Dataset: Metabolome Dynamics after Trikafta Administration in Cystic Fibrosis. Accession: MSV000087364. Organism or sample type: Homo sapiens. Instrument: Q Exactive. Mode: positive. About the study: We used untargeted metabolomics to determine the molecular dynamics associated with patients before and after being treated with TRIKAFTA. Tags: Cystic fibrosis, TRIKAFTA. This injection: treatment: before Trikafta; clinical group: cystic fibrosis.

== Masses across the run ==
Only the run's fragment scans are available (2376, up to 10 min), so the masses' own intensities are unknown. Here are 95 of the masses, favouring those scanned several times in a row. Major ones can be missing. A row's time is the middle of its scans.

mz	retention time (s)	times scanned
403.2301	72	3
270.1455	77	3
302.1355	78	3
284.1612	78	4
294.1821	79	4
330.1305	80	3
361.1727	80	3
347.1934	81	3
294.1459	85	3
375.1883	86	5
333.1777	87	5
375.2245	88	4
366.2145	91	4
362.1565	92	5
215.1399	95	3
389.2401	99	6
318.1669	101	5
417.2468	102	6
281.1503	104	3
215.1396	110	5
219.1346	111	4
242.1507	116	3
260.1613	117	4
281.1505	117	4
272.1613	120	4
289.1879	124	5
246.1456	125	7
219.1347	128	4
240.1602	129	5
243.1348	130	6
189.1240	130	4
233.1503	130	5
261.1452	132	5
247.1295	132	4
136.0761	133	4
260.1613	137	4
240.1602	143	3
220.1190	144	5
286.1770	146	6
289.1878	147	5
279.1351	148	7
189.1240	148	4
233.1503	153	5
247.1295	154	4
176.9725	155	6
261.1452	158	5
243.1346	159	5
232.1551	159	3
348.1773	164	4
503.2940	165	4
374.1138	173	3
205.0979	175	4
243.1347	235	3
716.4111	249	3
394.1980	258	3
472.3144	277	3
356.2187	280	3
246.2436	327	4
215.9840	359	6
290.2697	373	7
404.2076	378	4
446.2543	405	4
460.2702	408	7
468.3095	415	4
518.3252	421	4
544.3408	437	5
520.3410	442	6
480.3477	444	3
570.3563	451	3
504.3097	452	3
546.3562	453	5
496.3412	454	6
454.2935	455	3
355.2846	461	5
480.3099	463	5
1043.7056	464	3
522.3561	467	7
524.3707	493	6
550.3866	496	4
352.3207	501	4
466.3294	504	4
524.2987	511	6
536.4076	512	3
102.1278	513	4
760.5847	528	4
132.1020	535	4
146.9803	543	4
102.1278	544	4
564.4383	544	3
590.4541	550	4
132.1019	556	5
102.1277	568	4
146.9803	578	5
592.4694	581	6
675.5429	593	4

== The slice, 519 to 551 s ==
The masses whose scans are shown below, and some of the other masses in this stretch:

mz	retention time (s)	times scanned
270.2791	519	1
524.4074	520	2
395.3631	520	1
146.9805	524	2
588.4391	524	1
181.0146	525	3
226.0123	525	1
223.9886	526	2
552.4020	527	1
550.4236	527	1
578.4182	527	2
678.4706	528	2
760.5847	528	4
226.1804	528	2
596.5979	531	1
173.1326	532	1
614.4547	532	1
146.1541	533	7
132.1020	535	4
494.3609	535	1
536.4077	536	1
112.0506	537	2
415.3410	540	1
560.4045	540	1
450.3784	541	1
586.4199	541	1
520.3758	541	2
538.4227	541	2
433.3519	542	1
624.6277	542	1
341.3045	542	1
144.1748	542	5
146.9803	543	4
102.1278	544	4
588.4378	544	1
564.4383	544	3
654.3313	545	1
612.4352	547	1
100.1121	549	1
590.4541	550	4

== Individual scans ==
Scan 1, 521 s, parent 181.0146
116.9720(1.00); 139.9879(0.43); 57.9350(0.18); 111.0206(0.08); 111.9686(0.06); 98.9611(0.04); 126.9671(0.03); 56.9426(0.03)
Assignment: Likely inorganic or metal-containing ion.

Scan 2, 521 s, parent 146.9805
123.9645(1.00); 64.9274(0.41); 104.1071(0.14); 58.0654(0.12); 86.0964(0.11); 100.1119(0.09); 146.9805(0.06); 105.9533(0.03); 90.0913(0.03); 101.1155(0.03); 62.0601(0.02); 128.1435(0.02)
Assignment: Likely inorganic or metal-containing ion. This scan alone may not settle the call.

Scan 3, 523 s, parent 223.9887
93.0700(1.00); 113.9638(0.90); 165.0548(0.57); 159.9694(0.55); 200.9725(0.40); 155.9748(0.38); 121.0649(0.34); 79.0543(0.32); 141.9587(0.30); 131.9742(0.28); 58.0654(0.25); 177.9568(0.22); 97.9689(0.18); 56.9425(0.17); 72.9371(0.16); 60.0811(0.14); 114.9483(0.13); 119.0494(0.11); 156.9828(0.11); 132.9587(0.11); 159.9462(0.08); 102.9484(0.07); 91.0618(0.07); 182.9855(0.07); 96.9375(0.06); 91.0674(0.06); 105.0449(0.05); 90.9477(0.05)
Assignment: Likely inorganic or metal-containing ion.

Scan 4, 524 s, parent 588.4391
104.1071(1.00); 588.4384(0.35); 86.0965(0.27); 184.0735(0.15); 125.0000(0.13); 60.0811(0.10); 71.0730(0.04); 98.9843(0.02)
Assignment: A weak lead: LPC O-24:3, C32H63NO6P, [M]+.
Peaks:
60.0811 = C3H10N+
86.0965 = C5H12N+
104.1071 = C5H14NO+
125.0000 = C2H6O4P+
184.0735 = C5H15NO4P+
588.4384 = precursor

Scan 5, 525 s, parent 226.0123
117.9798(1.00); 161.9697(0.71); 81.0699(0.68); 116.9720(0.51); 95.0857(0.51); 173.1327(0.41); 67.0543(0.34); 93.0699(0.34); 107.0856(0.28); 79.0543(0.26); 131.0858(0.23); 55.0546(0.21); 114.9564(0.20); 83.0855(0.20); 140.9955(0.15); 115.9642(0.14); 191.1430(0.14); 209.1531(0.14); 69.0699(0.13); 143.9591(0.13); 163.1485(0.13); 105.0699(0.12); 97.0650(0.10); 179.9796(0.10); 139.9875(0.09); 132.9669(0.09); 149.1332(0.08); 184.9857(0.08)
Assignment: Likely inorganic or metal-containing ion. This scan alone may not settle the call.

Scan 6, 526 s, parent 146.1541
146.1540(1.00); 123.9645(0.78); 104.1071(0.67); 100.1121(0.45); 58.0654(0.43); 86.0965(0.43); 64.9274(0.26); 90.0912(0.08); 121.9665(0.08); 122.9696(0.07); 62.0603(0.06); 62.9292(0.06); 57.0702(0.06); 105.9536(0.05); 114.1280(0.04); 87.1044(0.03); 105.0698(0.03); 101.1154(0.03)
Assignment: C8H20NO+; most likely C8H19NO as [M+H]+. No structure assigned. Class: Organonitrogen compounds.
Peaks:
57.0702 = C4H9+ (C4H11NO lost)
58.0654 = C3H8N+ (C5H12O lost)
62.0603 = C2H8NO+ (C6H12 lost)
86.0965 = C5H12N+ (C3H8O lost)
90.0912 = C4H12NO+ (C4H8 lost)
100.1121 = C6H14N+ (C2H6O lost)
104.1071 = C5H14NO+ (C3H6 lost)
114.1280 = C7H16N+ (CH4O lost)
146.1540 = precursor
Chance of each structure for C8H19NO [M+H]+:
CCCC[N+](C)([O-])CCC (in silico), p=16%
N-ethyl-N-propylpropan-1-amine oxide, CCC[N+]([O-])(CC)CCC, p=7%
other, p=77%

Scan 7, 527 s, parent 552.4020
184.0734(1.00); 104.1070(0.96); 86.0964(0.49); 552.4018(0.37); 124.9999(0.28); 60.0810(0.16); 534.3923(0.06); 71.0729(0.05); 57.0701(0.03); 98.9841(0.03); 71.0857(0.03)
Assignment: Lipid: LPC 20:0 (C28H58NO7P, [M+H]+). The spectrum gives chain length, not branching or attachment site.
Peaks:
60.0810 = C3H10N+
86.0964 = C5H12N+
104.1070 = C5H14NO+
124.9999 = C2H6O4P+
184.0734 = C5H15NO4P+
534.3923 = C28H57NO6P+ (H2O lost)
552.4018 = precursor

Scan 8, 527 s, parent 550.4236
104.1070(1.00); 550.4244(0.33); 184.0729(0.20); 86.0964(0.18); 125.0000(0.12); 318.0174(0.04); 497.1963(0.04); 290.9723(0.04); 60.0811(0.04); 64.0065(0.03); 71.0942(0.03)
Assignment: Probably LPC O-21:1, C29H60NO6P, as [M+H]+.
Peaks:
60.0811 = C3H10N+
86.0964 = C5H12N+
104.1070 = C5H14NO+
125.0000 = C2H6O4P+
184.0729 = C5H15NO4P+
550.4244 = precursor

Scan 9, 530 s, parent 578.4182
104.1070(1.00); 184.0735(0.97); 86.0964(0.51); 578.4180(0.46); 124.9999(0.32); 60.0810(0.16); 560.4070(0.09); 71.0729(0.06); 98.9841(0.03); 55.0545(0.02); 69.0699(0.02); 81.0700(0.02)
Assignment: lysophosphatidylcholine; LPC 22:1; C30H60NO7P; [M+H]+.
Peaks:
60.0810 = C3H10N+
86.0964 = C5H12N+
104.1070 = C5H14NO+
124.9999 = C2H6O4P+
184.0735 = C5H15NO4P+
560.4070 = C30H59NO6P+ (H2O lost)
578.4180 = precursor

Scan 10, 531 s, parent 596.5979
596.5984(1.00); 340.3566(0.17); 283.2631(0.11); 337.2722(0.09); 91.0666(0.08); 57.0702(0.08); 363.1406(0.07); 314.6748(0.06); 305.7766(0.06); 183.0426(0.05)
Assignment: Tentative composition C38H78NO3+.

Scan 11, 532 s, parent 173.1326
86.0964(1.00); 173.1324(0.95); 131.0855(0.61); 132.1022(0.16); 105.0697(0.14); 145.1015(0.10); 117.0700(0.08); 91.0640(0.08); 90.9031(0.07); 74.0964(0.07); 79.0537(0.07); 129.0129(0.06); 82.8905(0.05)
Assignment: Neutral losses: C2H4 to 145.1015, C3H6 to 131.0855, C5H8 to 105.0697. Small ions: 145.1015 C11H13+, 131.0855 C10H11+, 117.0700 C9H9+, 105.0697 C8H9+, 79.0537 C6H7+.

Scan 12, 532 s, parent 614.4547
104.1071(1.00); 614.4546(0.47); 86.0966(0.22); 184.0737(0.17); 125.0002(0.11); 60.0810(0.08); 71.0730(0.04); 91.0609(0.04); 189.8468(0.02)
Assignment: A weak lead: LPC O-24:1, C32H66NO6P, [M+Na]+.
Peaks:
60.0810 = C3H10N+
86.0966 = C5H12N+
104.1071 = C5H14NO+
614.4546 = precursor

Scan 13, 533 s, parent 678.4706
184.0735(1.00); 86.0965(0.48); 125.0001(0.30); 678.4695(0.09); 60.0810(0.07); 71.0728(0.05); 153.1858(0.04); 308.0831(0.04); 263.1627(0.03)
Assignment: The ion is C35H69NO9P+. Class: Glycerophospholipids.
Peaks:
60.0810 = C3H10N+
86.0965 = C5H12N+
125.0001 = C2H6O4P+
184.0735 = C5H15NO4P+
678.4695 = precursor

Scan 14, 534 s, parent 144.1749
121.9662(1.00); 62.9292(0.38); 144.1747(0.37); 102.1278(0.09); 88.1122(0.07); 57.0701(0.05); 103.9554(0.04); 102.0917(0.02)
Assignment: Tentative composition C9H22N+. Some main peaks are unassigned, so the spectrum may be mixed.

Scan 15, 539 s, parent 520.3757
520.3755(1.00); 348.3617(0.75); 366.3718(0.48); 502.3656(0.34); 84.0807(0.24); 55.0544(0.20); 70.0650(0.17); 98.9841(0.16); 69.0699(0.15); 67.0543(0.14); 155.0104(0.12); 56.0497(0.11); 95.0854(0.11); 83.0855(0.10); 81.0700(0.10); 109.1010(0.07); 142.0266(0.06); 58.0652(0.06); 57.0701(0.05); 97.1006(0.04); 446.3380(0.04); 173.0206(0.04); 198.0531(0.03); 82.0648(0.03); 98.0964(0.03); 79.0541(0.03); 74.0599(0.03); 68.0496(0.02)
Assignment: C27H55NO6P+; most likely C27H54NO6P as [M+H]+. No structure assigned. Class: Glycerophospholipids.
Peaks:
55.0544 = C4H7+
56.0497 = C3H6N+
57.0701 = C4H9+
58.0652 = C3H8N+
67.0543 = C5H7+
69.0699 = C5H9+
70.0650 = C4H8N+
81.0700 = C6H9+
82.0648 = C5H8N+
83.0855 = C6H11+
84.0807 = C5H10N+
95.0854 = C7H11+
97.1006 = C7H13+
98.9841 = H4O4P+
109.1010 = C8H13+
142.0266 = C2H9NO4P+
155.0104 = C3H8O5P+
173.0206 = C3H10O6P+
198.0531 = C5H13NO5P+
348.3617 = C24H46N+ (C3H9O6P lost)
366.3718 = C24H48NO+ (C3H7O5P lost)
446.3380 = C24H49NO4P+ (C3H6O2 lost)
502.3656 = C27H53NO5P+ (H2O lost)
520.3755 = precursor

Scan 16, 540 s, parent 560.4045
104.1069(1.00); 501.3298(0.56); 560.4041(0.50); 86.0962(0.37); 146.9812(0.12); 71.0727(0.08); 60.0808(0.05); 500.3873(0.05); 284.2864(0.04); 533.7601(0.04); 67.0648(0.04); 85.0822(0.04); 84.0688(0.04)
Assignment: Probably LPC O-20:0, C28H60NO6P, as [M+Na]+.
Peaks:
60.0808 = C3H10N+
86.0962 = C5H12N+
104.1069 = C5H14NO+
146.9812 = C2H5NaO4P+
501.3298 = C25H51NaO6P+ (C3H9N lost)
560.4041 = precursor

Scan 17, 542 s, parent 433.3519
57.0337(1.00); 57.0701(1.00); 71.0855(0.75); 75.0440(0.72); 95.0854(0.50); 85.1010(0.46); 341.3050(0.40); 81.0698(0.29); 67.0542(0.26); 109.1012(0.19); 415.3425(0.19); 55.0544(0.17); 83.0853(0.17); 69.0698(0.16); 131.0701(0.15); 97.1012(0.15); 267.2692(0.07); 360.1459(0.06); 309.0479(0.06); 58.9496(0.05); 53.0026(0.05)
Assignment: Tentatively 3-(2,3-Dihydroxypropoxy)-2-hydroxypropyl stearate, CCCCCCCCCCCCCCCCCC(=O)OCC(O)COCC(O)CO or a related isomer (C24H48O6, [M+H]+). Class: Glycerolipids.
Peaks:
53.0026 = C3HO+
55.0544 = C4H7+
57.0337 = C3H5O+
57.0701 = C4H9+
67.0542 = C5H7+
69.0698 = C5H9+
71.0855 = C5H11+
75.0440 = C3H7O2+
81.0698 = C6H9+
83.0853 = C6H11+
85.1010 = C6H13+
95.0854 = C7H11+
97.1012 = C7H13+
109.1012 = C8H13+
131.0701 = C6H11O3+
267.2692 = C18H35O+ (C6H14O5 lost)
341.3050 = C21H41O3+ (C3H8O3 lost)
415.3425 = C24H47O5+ (H2O lost)

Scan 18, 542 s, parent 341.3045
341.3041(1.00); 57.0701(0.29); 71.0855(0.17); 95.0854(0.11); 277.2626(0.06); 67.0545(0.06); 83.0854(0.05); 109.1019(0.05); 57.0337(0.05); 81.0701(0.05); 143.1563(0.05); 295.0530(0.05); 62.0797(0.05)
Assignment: Probably MG 18:0, C21H42O4, as [M+H-H2O]+.
Peaks:
57.0337 = C3H5O+
57.0701 = C4H9+
67.0545 = C5H7+
71.0855 = C5H11+
81.0701 = C6H9+
83.0854 = C6H11+
95.0854 = C7H11+
109.1019 = C8H13+
341.3041 = precursor

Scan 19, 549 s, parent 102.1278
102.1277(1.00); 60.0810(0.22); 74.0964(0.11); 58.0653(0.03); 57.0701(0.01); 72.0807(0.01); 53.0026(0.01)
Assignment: The ion is C6H16N+. Class: Organonitrogen compounds.
Peaks:
57.0701 = C4H9+ (C2H7N lost)
58.0653 = C3H8N+ (C3H8 lost)
60.0810 = C3H10N+ (C3H6 lost)
72.0807 = C4H10N+ (C2H6 lost)
74.0964 = C4H12N+ (C2H4 lost)
102.1277 = precursor

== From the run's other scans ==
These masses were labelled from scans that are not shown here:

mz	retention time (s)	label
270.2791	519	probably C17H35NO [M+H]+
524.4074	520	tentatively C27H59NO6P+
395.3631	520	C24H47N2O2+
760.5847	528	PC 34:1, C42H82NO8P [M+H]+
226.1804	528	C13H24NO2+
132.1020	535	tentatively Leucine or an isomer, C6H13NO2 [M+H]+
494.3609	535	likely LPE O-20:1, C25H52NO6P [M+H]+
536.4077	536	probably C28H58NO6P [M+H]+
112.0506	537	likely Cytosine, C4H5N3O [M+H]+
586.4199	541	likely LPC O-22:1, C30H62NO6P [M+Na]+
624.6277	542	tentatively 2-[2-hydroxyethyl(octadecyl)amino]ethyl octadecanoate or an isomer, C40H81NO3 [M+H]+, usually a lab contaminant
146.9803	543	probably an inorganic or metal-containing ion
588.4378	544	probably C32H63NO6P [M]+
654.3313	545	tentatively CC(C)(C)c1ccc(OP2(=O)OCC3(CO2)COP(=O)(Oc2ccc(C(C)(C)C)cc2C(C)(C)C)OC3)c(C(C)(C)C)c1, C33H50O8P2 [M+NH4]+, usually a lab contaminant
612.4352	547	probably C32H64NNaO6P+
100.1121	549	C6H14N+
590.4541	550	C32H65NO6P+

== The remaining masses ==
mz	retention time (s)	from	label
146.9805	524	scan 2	probably an inorganic or metal-containing ion
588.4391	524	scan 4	tentatively LPC O-24:3, C32H63NO6P [M]+
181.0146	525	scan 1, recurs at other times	probably an inorganic or metal-containing ion (perhaps background, or a peak's tail)
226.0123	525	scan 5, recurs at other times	probably an inorganic or metal-containing ion (perhaps background, or a peak's tail)
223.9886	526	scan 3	probably an inorganic or metal-containing ion
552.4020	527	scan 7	LPC 20:0, C28H58NO7P [M+H]+
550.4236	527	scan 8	likely LPC O-21:1, C29H60NO6P [M+H]+
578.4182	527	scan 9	LPC 22:1, C30H60NO7P [M+H]+
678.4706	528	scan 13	C35H69NO9P+
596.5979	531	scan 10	tentatively C38H78NO3+
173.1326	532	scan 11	not assigned
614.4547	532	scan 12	tentatively LPC O-24:1, C32H66NO6P [M+Na]+
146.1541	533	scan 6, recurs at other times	probably C8H19NO [M+H]+ (perhaps background, or a peak's tail)
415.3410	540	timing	probably [M+H-H2O]+ of the molecule that gives 433.3519 (C24H48O6), usually a lab contaminant
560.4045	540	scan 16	likely LPC O-20:0, C28H60NO6P [M+Na]+
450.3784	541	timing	probably [M+NH4]+ of the molecule that gives 433.3519 (C24H48O6), usually a lab contaminant
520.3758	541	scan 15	probably C27H54NO6P [M+H]+
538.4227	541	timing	probably [M+H]+ of the molecule that gives 560.4045 (likely LPC O-20:0)
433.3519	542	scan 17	tentatively 3-(2,3-Dihydroxypropoxy)-2-hydroxypropyl stearate or an isomer, C24H48O6 [M+H]+, usually a lab contaminant
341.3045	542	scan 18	likely MG 18:0, C21H42O4 [M+H-H2O]+
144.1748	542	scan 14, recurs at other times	tentatively C9H22N+ (the spectrum may be mixed) (perhaps background, or a peak's tail)
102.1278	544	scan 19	C6H16N+
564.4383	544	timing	probably [M+H]+ of the molecule that gives 586.4199 (likely LPC O-22:1)

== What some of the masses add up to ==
- At 540 s, 2 masses probably come from one molecule, likely LPC O-20:0 (C28H60NO6P): 560.4045 [M+Na]+ and 538.4227 [M+H]+.
- At 541 s, 2 masses probably come from one molecule, likely LPC O-22:1 (C30H62NO6P): 586.4199 [M+Na]+ and 564.4383 [M+H]+.
- At 542 s, 3 masses probably come from one molecule, tentatively 3-(2,3-Dihydroxypropoxy)-2-hydroxypropyl stearate or an isomer (C24H48O6), usually a lab contaminant: 433.3519 [M+H]+, 450.3784 [M+NH4]+ and 415.3410 [M+H-H2O]+.